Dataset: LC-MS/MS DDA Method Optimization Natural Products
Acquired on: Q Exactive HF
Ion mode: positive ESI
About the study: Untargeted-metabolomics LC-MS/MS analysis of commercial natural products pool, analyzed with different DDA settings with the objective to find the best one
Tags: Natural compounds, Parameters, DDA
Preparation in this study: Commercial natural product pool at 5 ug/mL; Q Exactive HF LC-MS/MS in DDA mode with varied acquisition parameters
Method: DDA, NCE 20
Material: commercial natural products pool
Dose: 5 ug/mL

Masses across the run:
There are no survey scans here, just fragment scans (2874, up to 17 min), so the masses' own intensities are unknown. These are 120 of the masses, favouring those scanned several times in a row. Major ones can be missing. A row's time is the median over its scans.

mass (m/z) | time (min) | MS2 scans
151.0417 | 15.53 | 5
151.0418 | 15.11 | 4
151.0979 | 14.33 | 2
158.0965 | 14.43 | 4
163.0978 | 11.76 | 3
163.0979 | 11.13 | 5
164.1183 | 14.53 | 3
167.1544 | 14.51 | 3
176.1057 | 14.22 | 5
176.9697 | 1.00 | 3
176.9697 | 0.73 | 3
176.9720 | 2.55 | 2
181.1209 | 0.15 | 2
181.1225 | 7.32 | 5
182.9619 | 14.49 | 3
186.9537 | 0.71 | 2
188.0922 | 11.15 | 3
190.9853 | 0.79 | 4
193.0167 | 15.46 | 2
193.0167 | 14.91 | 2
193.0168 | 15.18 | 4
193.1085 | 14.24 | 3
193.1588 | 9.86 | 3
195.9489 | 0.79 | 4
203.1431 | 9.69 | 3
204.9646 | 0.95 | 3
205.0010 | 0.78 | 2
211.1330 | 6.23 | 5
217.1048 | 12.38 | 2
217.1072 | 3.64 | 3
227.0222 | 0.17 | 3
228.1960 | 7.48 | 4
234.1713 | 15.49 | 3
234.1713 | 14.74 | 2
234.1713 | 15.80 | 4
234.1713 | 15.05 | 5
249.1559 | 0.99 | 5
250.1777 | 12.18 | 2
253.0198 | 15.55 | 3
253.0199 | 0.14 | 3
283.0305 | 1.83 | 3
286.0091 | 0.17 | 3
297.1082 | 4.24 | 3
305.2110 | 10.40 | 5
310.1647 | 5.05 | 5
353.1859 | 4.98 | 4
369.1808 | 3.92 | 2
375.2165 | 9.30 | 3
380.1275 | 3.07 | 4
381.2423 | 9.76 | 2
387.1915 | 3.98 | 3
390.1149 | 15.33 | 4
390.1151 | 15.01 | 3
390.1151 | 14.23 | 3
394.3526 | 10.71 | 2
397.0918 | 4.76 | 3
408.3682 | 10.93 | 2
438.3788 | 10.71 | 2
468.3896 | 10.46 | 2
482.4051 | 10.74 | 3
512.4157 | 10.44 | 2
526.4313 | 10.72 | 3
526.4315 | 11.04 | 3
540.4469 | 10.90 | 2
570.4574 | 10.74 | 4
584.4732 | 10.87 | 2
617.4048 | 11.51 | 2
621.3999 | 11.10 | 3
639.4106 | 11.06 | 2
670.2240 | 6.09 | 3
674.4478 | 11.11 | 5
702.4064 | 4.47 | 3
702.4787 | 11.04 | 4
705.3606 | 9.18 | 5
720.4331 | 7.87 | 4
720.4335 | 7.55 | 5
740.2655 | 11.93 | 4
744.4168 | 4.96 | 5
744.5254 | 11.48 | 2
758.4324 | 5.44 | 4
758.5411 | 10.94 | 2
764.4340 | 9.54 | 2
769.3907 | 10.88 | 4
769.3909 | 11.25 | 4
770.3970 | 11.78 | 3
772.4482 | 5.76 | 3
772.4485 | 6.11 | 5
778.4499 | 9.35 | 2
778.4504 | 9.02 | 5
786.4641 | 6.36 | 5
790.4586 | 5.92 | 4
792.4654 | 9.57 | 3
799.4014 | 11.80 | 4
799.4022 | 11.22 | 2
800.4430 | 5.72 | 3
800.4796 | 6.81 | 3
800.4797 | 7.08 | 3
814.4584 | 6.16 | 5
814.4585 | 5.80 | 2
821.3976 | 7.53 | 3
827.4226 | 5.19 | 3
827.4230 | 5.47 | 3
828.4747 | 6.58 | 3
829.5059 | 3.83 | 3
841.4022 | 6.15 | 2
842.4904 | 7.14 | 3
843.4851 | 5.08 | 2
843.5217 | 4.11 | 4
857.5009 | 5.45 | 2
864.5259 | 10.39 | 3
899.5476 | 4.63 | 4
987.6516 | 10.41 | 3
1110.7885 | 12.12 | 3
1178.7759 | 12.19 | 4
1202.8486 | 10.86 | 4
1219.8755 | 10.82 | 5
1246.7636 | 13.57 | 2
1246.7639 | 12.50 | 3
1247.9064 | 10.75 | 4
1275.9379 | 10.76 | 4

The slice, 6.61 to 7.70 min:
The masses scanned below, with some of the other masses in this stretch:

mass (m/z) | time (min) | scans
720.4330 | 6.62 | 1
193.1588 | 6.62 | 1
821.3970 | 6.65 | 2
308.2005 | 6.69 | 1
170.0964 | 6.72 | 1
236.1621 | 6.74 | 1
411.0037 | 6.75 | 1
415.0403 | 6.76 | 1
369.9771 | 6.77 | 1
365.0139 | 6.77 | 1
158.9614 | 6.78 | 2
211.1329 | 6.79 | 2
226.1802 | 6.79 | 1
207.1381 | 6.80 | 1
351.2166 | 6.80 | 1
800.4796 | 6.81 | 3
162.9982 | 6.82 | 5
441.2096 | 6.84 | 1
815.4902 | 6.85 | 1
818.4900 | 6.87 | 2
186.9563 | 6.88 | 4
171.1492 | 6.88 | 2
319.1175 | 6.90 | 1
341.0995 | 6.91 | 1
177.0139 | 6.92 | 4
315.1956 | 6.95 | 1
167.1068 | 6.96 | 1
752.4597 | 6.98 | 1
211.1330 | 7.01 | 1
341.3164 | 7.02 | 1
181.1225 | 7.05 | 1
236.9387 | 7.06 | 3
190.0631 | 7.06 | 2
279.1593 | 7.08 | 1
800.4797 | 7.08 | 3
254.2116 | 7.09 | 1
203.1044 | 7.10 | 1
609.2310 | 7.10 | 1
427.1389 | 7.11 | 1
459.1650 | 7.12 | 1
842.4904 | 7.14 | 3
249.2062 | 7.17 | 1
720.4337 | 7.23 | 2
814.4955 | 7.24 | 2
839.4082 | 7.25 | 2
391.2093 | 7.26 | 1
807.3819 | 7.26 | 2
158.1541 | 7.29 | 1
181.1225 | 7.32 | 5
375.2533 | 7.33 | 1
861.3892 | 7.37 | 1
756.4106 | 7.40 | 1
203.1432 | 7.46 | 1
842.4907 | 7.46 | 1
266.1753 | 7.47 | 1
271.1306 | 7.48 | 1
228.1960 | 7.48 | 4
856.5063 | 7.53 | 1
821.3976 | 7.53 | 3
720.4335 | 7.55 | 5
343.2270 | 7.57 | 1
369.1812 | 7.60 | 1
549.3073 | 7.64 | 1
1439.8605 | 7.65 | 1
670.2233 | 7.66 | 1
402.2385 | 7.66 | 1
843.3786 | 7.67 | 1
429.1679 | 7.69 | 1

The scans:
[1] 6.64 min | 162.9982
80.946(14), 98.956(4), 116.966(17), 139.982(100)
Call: Likely inorganic or metal-containing ion.

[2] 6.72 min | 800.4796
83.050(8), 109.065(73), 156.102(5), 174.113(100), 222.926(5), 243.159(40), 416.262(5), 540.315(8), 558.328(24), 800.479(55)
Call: C41H70NO14+; most likely C41H69NO14 as [M+H]+. No structure assigned. Likely class: Fatty Acyls.
Peak assignments:
- 800.479 precursor
- 558.328 C28H48NO10+
- 243.159 C13H23O4+
- 174.113 C8H16NO3+
- 156.102 C8H14NO2+
- 109.065 C7H9O+
- 83.050 C5H7O+
Structure candidates for C41H69NO14 [M+H]+, most likely first:
- 0.24 Leucomycin A13, CCCCCC(=O)OC1C(C)OC(OC2C(C)OC(OC3C(CC=O)CC(C)C(O)C=CC=CCC(C)OC(=O)CC(O)C3OC)C(O)C2N(C)C)CC1(C)O
- 0.16 COC1C(O)CC(=O)OC(C)CC=CC=CC(O)C(C)CC(CC=O)C1OC1OC(C)C(OC2CC(C)(O)C(OC(=O)CCC(C)C)C(C)O2)C(N(C)C)C1O
- 0.03 CCC1CC=CC=CC(O)C(C)CC(CC=O)C(OC2OC(C)C(OC3CC(C)(O)C(OC(=O)CC(C)C)C(C)O3)C(N(C)C)C2O)C(OC)C(O)CC(=O)O1
- 0.03 COC1C(O)CC(=O)OC(C)CC=CC=CC(O)C(C)CC(CC=O)C1OC1OC(C)C(OC2CC(C)(OC)C(OC(=O)CC(C)C)C(C)O2)C(N(C)C)C1O
- 0.54 not listed

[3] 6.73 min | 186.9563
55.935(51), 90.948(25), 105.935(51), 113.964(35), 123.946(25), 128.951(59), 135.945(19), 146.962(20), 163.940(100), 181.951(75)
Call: Likely inorganic or metal-containing ion.

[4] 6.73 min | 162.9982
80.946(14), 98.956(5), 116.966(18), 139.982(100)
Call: Likely inorganic or metal-containing ion.

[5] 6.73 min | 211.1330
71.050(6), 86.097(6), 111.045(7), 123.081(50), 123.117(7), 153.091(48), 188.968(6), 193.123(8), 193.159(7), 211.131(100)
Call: Losses from the precursor: H2O to 193.123. Small ions: 153.091 C9H13O2+, 123.117 C9H15+, 123.081 C8H11O+, 86.097 C5H12N+, 71.050 C4H7O+.

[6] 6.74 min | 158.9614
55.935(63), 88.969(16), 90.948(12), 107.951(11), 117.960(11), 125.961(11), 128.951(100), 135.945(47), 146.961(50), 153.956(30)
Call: Likely salt cluster ion.

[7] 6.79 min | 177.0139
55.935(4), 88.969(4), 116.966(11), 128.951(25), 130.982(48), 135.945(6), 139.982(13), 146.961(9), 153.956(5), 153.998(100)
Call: Likely inorganic or metal-containing ion.

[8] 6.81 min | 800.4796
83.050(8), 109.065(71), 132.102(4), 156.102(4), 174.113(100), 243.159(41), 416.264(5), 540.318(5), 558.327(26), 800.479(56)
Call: C41H70NO14+; most likely C41H69NO14 as [M+H]+. No structure assigned. Likely class: Fatty Acyls.
Peak assignments:
- 800.479 precursor
- 558.327 C28H48NO10+
- 540.318 C28H46NO9+
- 416.264 C21H38NO7+
- 243.159 C13H23O4+
- 174.113 C8H16NO3+
- 109.065 C7H9O+
- 83.050 C5H7O+
Structure candidates for C41H69NO14 [M+H]+, most likely first:
- 0.24 Leucomycin A13, CCCCCC(=O)OC1C(C)OC(OC2C(C)OC(OC3C(CC=O)CC(C)C(O)C=CC=CCC(C)OC(=O)CC(O)C3OC)C(O)C2N(C)C)CC1(C)O
- 0.16 COC1C(O)CC(=O)OC(C)CC=CC=CC(O)C(C)CC(CC=O)C1OC1OC(C)C(OC2CC(C)(O)C(OC(=O)CCC(C)C)C(C)O2)C(N(C)C)C1O
- 0.03 CCC1CC=CC=CC(O)C(C)CC(CC=O)C(OC2OC(C)C(OC3CC(C)(O)C(OC(=O)CC(C)C)C(C)O3)C(N(C)C)C2O)C(OC)C(O)CC(=O)O1
- 0.03 COC1C(O)CC(=O)OC(C)CC=CC=CC(O)C(C)CC(CC=O)C1OC1OC(C)C(OC2CC(C)(OC)C(OC(=O)CC(C)C)C(C)O2)C(N(C)C)C1O
- 0.54 not listed

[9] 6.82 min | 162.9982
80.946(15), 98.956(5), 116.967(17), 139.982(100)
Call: Likely inorganic or metal-containing ion.

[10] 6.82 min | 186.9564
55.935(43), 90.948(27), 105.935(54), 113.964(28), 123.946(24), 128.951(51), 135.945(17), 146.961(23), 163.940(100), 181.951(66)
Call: Likely inorganic or metal-containing ion.

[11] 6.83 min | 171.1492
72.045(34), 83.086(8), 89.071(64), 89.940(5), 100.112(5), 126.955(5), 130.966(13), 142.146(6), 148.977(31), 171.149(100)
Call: Tentatively 3-Cyclohexyl-1,1-dimethylurea, CN(C)C(=O)NC1CCCCC1 (C9H18N2O, [M+H]+).
Peak assignments:
- 171.149 precursor
- 100.112 C6H14N+
- 89.071 C3H9N2O+
- 83.086 C6H11+
- 72.045 C3H6NO+
Structure candidates for C9H18N2O [M+H]+, most likely first:
- 0.58 3-Cyclohexyl-1,1-dimethylurea, CN(C)C(=O)NC1CCCCC1
- 0.42 not listed

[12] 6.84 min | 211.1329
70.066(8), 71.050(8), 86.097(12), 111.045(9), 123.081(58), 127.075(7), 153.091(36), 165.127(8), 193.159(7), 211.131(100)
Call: Losses from the precursor: CH2O2 to 165.127. Small ions: 165.127 C11H17O+, 153.091 C9H13O2+, 123.081 C8H11O+, 86.097 C5H12N+. Often a marker: 86.097 (leucine or isoleucine immonium); isomers are possible.

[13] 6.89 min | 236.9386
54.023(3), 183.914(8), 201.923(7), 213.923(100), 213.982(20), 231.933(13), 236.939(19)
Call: Likely inorganic or metal-containing ion.

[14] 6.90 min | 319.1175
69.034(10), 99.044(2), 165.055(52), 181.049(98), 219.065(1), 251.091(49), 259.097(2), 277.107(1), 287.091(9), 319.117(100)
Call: Neutral formula C17H18O6 ([M+H]+); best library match Dechlorogriseofulvin, SMILES C1(C)CC(=O)C=C(OC)C12Oc1cc(OC)cc(OC)c1C2=O. Regioisomers cannot be ruled out by MS2. (Organoheterocyclic compounds > Benzofurans).
Peak assignments:
- 319.117 precursor
- 287.091 C16H15O5+
- 251.091 C13H15O5+
- 181.049 C9H9O4+
- 165.055 C9H9O3+
- 69.034 C4H5O+

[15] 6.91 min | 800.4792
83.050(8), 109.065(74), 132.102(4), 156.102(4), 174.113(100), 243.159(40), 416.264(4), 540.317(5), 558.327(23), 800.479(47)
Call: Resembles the [M+H]+ spectrum of Turimycin H-5 (COC1C(O)CC(=O)OC(C)CC=CC=CC(O)C(C)CC(CC=O)C1OC1OC(C)C(OC2CC(C)(O)C(OC(=O)CC(C)C)C(C)O2)C(N(C)C)C1O, m/z 786.4634); the precursor differs by +CH2. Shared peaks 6, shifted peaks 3. So [M+H]+ of C41H69NO14. Likely change: one more CH2 (methylated form or homolog).
Peak assignments:
- 800.479 precursor
- 558.327 C28H48NO10+
- 540.317 C28H46NO9+
- 243.159 C13H23O4+
- 174.113 C8H16NO3+
- 156.102 C8H14NO2+
- 109.065 C7H9O+
- 83.050 C5H7O+

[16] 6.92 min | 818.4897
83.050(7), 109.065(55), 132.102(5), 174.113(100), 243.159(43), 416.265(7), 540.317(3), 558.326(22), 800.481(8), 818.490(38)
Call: C41H72NO15+; most likely C41H71NO15 as [M+H]+. No structure assigned.
Peak assignments:
- 818.490 precursor
- 800.481 C41H70NO14+
- 416.265 C21H38NO7+
- 243.159 C13H23O4+
- 174.113 C8H16NO3+
- 132.102 C6H14NO2+
- 109.065 C7H9O+
- 83.050 C5H7O+

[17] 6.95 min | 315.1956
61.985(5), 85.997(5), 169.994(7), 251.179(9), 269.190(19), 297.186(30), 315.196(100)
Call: C20H27O3+; most likely C20H26O3 as [M+H]+. No structure assigned.
Peak assignments:
- 315.196 precursor
- 297.186 C20H25O2+
- 269.190 C19H25O+
- 251.179 C19H23+
Structure candidates for C20H28O4 [M+H-H2O]+, most likely first:
- 0.14 CC(C)(O)c1ccc2c(c1)C(O)CC1C(C)(C(=O)O)CCCC21C
- 0.86 not listed

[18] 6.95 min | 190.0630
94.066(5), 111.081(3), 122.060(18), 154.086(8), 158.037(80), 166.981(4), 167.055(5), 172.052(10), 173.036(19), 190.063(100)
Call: Composition C8H13ClNO2+; not identified further.
Peak assignments:
- 190.063 precursor
- 173.036 C8H10ClO2+
- 172.052 C8H11ClNO+
- 158.037 C7H9ClNO+
- 154.086 C8H12NO2+
- 122.060 C7H8NO+
- 111.081 C7H11O+
- 94.066 C6H8N+

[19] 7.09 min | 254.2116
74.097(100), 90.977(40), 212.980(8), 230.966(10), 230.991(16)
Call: Best ion formula, uncertain: C15H28NO2+.
Peak assignments:
- 74.097 C4H12N+

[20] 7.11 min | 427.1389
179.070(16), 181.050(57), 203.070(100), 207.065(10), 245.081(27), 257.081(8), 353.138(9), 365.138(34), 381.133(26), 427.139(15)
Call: Composition C23H23O8+; not identified further.
Peak assignments:
- 427.139 precursor
- 381.133 C22H21O6+
- 365.138 C22H21O5+
- 353.138 C21H21O5+
- 257.081 C15H13O4+
- 245.081 C14H13O4+
- 207.065 C11H11O4+
- 203.070 C12H11O3+
- 181.050 C9H9O4+
- 179.070 C10H11O3+

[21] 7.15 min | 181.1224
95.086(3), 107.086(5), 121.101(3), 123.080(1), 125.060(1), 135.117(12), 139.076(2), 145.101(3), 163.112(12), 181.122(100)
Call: Putatively Dihydroactinidiolide (C11H16O2, [M+H]+): CC1(C)CCCC2(C)OC(=O)C=C12. (Organoheterocyclic compounds / Benzofurans).
Peak assignments:
- 181.122 precursor
- 163.112 C11H15O+
- 145.101 C11H13+
- 139.076 C8H11O2+
- 135.117 C10H15+
- 125.060 C7H9O2+
- 123.080 C8H11O+
- 121.101 C9H13+
- 107.086 C8H11+
- 95.086 C7H11+

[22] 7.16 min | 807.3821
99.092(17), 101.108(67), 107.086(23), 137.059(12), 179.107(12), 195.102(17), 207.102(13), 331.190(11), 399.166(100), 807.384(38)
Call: C42H55N4O12+; most likely C42H54N4O12 as [M+H]+. No structure assigned. Likely class: Naphthofurans.
Peak assignments:
- 807.384 precursor
- 399.166 C20H23N4O5+
- 331.190 C20H27O4+
- 207.102 C12H15O3+
- 195.102 C11H15O3+
- 179.107 C11H15O2+
- 137.059 C8H9O2+
- 107.086 C8H11+
- 101.108 C5H13N2+
- 99.092 C5H11N2+

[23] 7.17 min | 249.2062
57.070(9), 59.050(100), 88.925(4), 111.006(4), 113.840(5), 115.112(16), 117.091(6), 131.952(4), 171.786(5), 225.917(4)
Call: C13H29O4+; most likely C13H28O4 as [M+H]+. No structure assigned. Likely class: Organooxygen compounds.
Peak assignments:
- 117.091 C6H13O2+
- 115.112 C7H15O+
- 59.050 C3H7O+
- 57.070 C4H9+
Structure candidates for C13H28O4 [M+H]+, most likely first:
- 0.11 Tri(propylene glycol) butyl ether, CCCCOCC(C)OCC(C)OCC(C)O
- 0.04 2-[2-(2-butoxypropoxy)propoxy]propan-1-ol, CCCCOC(C)COC(C)COC(C)CO
- 0.03 3-[3-(3-butoxypropoxy)propoxy]propan-1-ol, CCCCOCCCOCCCOCCCO
- 0.82 not listed

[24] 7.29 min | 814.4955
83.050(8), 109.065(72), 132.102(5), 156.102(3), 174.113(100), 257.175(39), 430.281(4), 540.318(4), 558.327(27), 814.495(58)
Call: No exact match. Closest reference: Turimycin H-5, COC1C(O)CC(=O)OC(C)CC=CC=CC(O)C(C)CC(CC=O)C1OC1OC(C)C(OC2CC(C)(O)C(OC(=O)CC(C)C)C(C)O2)C(N(C)C)C1O ([M+H]+ 786.4634), shifted by +28.0313 (+C2H4). (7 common, 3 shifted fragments) That gives C42H71NO14 ([M+H]+).
Peak assignments:
- 814.495 precursor
- 558.327 C28H48NO10+
- 540.318 C28H46NO9+
- 257.175 C14H25O4+
- 174.113 C8H16NO3+
- 156.102 C8H14NO2+
- 109.065 C7H9O+
- 83.050 C5H7O+

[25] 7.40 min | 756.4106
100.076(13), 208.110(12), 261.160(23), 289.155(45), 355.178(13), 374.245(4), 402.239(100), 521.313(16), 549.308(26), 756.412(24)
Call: Tentatively CC(C)CC(NC(=O)C(CCc1ccccc1)NC(=O)CN1CCOCC1)C(=O)NC(Cc1ccccc1)C(=O)NC(CC(C)C)C(=O)C(C)(O)CCl or a related isomer (C40H58ClN5O7, [M+H]+). Likely class: Carboxylic acids and derivatives.
Peak assignments:
- 756.412 precursor
- 402.239 C22H32N3O4+
- 355.178 C18H28ClN2O3+
- 289.155 C16H21N2O3+
- 261.160 C15H21N2O2+
- 208.110 C9H19ClNO2+
- 100.076 C5H10NO+
Structure candidates for C40H58ClN5O7 [M+H]+, most likely first:
- 0.24 CC(C)CC(NC(=O)C(CCc1ccccc1)NC(=O)CN1CCOCC1)C(=O)NC(Cc1ccccc1)C(=O)NC(CC(C)C)C(=O)C(C)(O)CCl
- 0.23 CC(C)CC(NC(=O)C(CCc1ccccc1)NC(=O)CN1CCOCC1)C(=O)NC(Cc1ccccc1)C(=O)NC(CC(C)C)C(=O)C(C)(Cl)CO
- 0.53 not listed

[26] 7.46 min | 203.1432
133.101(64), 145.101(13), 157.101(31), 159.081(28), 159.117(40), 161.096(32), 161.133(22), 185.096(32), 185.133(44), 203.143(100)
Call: Composition C14H19O+; not identified further.
Peak assignments:
- 203.143 precursor
- 185.133 C14H17+
- 161.133 C12H17+
- 161.096 C11H13O+
- 159.117 C12H15+
- 159.081 C11H11O+
- 157.101 C12H13+
- 145.101 C11H13+
- 133.101 C10H13+

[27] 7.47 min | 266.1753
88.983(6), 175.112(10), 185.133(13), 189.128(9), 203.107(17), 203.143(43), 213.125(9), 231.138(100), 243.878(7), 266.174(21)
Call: C15H24NO3+; most likely C15H20O3 as [M+NH4]+. No structure assigned.
Peak assignments:
- 266.174 precursor
- 231.138 C15H19O2+
- 203.143 C14H19O+
- 203.107 C13H15O2+
- 189.128 C13H17O+
- 185.133 C14H17+
- 175.112 C12H15O+

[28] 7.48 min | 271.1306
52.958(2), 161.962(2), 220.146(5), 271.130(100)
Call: Appears at about the same time as scan 27, and the two masses fit one molecule, C15H20O3, as [M+NH4]+ there and [M+Na]+ here. That would make the ion C15H20NaO3+.
Peak assignments:
- 271.130 precursor
- 220.146 C14H20O2+•

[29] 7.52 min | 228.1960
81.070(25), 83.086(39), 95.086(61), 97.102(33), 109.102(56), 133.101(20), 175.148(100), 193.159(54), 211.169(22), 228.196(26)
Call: Composition C13H26NO2+; not identified further. Likely class: Fatty Acyls.
Peak assignments:
- 228.196 precursor
- 211.169 C13H23O2+
- 193.159 C13H21O+
- 175.148 C13H19+
- 133.101 C10H13+
- 109.102 C8H13+
- 97.102 C7H13+
- 95.086 C7H11+
- 83.086 C6H11+
- 81.070 C6H9+

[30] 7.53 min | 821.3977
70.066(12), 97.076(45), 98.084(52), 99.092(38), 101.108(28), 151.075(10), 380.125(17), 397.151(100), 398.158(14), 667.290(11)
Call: C43H57N4O12+; most likely C43H56N4O12 as [M+H]+. No structure assigned. Likely class: Naphthofurans.
Peak assignments:
- 667.290 C40H43O9+
- 380.125 C20H18N3O5+
- 151.075 C9H11O2+
- 101.108 C5H13N2+
- 99.092 C5H11N2+
- 97.076 C5H9N2+
- 70.066 C4H8N+
Structure candidates for C43H56N4O12 [M+H]+, most likely first:
- 0.51 COC1C=COC2(C)Oc3c(C)c(O)c4c(c3C2=O)C(=O)C(C=NN2CCN(C)CC2)=C(NC(=O)C(C)=CC=CC(C)C(O)C(C)C(O)C(C)C(OC(C)=O)C1C)C4=O
- 0.04 COC1C=COC2(C)OC3C#CC(=O)c4c(O)c(c(C=NN5CCN(C)CC5)c(O)c4C3=C2O)NC(=O)C(C)=CC=CC(C)C(O)C(C)C(O)C(C)C(OC(C)=O)C1C
- 0.03 COC1C=COC2(C)Oc3c(C)c(O)c4c(O)c(c(C=NN=CN5CCCC5)c(O)c4c3C2=O)NC(=O)C(C)=CC=CC(C)C(O)C(C)C(O)C(C)C(OC(C)=O)C1C
- 0.42 not listed

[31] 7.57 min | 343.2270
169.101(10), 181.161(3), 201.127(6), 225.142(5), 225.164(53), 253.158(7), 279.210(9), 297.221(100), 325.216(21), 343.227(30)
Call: Composition C22H31O3+; not identified further.
Peak assignments:
- 343.227 precursor
- 325.216 C22H29O2+
- 297.221 C21H29O+
- 279.210 C21H27+
- 253.158 C18H21O+
- 225.164 C17H21+
- 169.101 C13H13+

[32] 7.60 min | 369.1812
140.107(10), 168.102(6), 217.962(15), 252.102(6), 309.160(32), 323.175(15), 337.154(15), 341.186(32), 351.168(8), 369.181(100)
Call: C21H25N2O4+; most likely C21H24N2O4 as [M+H]+. No structure assigned.
Peak assignments:
- 369.181 precursor
- 341.186 C20H25N2O3+
- 323.175 C20H23N2O2+
- 309.160 C19H21N2O2+
- 252.102 C16H14NO2+
- 168.102 C9H14NO2+
- 140.107 C8H14NO+

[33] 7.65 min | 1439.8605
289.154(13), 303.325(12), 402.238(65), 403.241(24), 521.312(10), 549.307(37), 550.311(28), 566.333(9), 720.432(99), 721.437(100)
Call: Composition C80H115N10O14+; not identified further. Some main peaks are unassigned, so the spectrum may be mixed.

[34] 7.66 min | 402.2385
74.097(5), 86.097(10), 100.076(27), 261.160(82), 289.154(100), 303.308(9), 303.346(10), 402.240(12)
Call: Composition C22H32N3O4+; not identified further. Possibly formed in the source.
Peak assignments:
- 402.240 precursor
- 289.154 C16H21N2O3+
- 261.160 C15H21N2O2+
- 100.076 C5H10NO+
- 86.097 C5H12N+
- 74.097 C4H12N+

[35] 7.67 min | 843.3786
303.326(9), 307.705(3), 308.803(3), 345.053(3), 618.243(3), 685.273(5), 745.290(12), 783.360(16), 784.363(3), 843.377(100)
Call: Best ion formula, uncertain: C43H56N4NaO12+. This scan alone may not settle the call.

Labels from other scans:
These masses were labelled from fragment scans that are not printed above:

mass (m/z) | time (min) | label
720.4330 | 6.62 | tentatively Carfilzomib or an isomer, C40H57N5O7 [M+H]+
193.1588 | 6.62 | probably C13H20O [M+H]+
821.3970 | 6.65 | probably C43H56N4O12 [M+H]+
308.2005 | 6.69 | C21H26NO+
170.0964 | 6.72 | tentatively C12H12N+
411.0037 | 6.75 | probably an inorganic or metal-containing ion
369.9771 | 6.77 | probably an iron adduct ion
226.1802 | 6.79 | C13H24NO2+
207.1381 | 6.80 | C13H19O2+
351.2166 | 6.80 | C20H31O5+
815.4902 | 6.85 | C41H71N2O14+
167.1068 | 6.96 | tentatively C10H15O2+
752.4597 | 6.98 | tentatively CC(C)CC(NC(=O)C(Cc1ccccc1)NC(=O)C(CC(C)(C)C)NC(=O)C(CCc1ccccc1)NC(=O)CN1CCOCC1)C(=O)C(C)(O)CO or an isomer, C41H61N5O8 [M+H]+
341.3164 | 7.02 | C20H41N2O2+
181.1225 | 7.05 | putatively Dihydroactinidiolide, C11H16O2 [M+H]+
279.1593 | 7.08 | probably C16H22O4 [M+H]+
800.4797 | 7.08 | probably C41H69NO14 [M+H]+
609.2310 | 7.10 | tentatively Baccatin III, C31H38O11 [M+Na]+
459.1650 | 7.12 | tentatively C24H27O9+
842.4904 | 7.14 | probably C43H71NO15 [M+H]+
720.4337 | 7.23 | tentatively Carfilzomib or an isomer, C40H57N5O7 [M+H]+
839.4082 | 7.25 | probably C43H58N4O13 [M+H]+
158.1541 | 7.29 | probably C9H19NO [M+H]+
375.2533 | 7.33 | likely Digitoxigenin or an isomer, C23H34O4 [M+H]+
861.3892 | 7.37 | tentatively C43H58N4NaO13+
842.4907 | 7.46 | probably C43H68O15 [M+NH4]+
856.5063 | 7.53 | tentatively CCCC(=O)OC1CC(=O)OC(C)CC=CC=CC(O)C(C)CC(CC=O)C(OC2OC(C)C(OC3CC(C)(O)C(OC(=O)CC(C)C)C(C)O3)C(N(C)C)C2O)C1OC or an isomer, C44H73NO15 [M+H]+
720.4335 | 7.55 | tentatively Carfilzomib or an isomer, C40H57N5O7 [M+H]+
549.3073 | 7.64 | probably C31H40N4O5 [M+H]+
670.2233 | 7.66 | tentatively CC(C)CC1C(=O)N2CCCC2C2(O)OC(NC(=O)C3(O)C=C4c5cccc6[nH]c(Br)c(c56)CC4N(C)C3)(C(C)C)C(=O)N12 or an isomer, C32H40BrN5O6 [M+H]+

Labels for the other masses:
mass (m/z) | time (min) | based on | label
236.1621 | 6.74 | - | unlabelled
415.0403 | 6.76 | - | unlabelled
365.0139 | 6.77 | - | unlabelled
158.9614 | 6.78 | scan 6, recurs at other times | probably a salt cluster ion (perhaps background, or a peak's tail)
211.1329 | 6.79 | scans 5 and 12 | unlabelled
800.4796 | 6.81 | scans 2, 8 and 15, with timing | probably [M+H-H2O]+ of the molecule that gives 818.4900 (C41H71NO15)
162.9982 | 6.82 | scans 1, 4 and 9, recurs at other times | probably an inorganic or metal-containing ion (perhaps background, or a peak's tail)
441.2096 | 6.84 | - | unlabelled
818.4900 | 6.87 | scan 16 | probably C41H71NO15 [M+H]+
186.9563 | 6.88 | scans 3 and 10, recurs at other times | probably an inorganic or metal-containing ion (perhaps background, or a peak's tail)
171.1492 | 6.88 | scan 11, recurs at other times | tentatively 3-Cyclohexyl-1,1-dimethylurea, C9H18N2O [M+H]+ (perhaps background, or a peak's tail)
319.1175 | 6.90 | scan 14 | putatively Dechlorogriseofulvin, C17H18O6 [M+H]+
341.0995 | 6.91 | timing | probably [M+Na]+ of the molecule that gives 319.1175 (putatively Dechlorogriseofulvin)
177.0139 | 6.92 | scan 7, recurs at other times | probably an inorganic or metal-containing ion (perhaps background, or a peak's tail)
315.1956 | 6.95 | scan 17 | probably C20H26O3 [M+H]+
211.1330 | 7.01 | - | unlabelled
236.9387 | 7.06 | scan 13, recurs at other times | probably an inorganic or metal-containing ion (perhaps background, or a peak's tail)
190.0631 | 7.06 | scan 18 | C8H13ClNO2+
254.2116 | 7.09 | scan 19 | tentatively C15H28NO2+
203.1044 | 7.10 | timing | probably [M+Na]+ of the molecule that gives 181.1225 (putatively Dihydroactinidiolide)
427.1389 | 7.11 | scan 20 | C23H23O8+
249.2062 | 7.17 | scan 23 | probably C13H28O4 [M+H]+
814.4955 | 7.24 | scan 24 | probably C42H71NO14 [M+H]+
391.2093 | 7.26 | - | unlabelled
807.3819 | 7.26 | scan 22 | probably C42H54N4O12 [M+H]+
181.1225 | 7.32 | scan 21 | putatively Dihydroactinidiolide, C11H16O2 [M+H]+
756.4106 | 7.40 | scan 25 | tentatively CC(C)CC(NC(=O)C(CCc1ccccc1)NC(=O)CN1CCOCC1)C(=O)NC(Cc1ccccc1)C(=O)NC(CC(C)C)C(=O)C(C)(O)CCl or an isomer, C40H58ClN5O7 [M+H]+
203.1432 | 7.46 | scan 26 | C14H19O+
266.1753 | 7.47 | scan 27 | probably C15H20O3 [M+NH4]+
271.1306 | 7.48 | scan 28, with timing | probably [M+Na]+ of the molecule that gives 266.1753 (C15H20O3)
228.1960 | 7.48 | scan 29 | C13H26NO2+
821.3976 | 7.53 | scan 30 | probably C43H56N4O12 [M+H]+
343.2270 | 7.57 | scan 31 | C22H31O3+
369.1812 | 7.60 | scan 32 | probably C21H24N2O4 [M+H]+
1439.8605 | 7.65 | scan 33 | probably C80H115N10O14+ (the spectrum may be mixed)
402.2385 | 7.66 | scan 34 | probably C22H32N3O4+
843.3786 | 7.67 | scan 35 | tentatively C43H56N4NaO12+
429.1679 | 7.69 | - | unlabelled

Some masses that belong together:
- At 6.87 min, 2 masses probably come from one molecule, C41H71NO15: 818.4900 [M+H]+ and 800.4796 [M+H-H2O]+.
- At 6.90 min, 2 masses probably come from one molecule, putatively Dechlorogriseofulvin (C17H18O6): 319.1175 [M+H]+ and 341.0995 [M+Na]+.
- At 7.05 min, 2 masses probably come from one molecule, putatively Dihydroactinidiolide (C11H16O2): 181.1225 [M+H]+ and 203.1044 [M+Na]+.
- At 7.47 min, 2 masses probably come from one molecule, C15H20O3: 266.1753 [M+NH4]+ and 271.1306 [M+Na]+.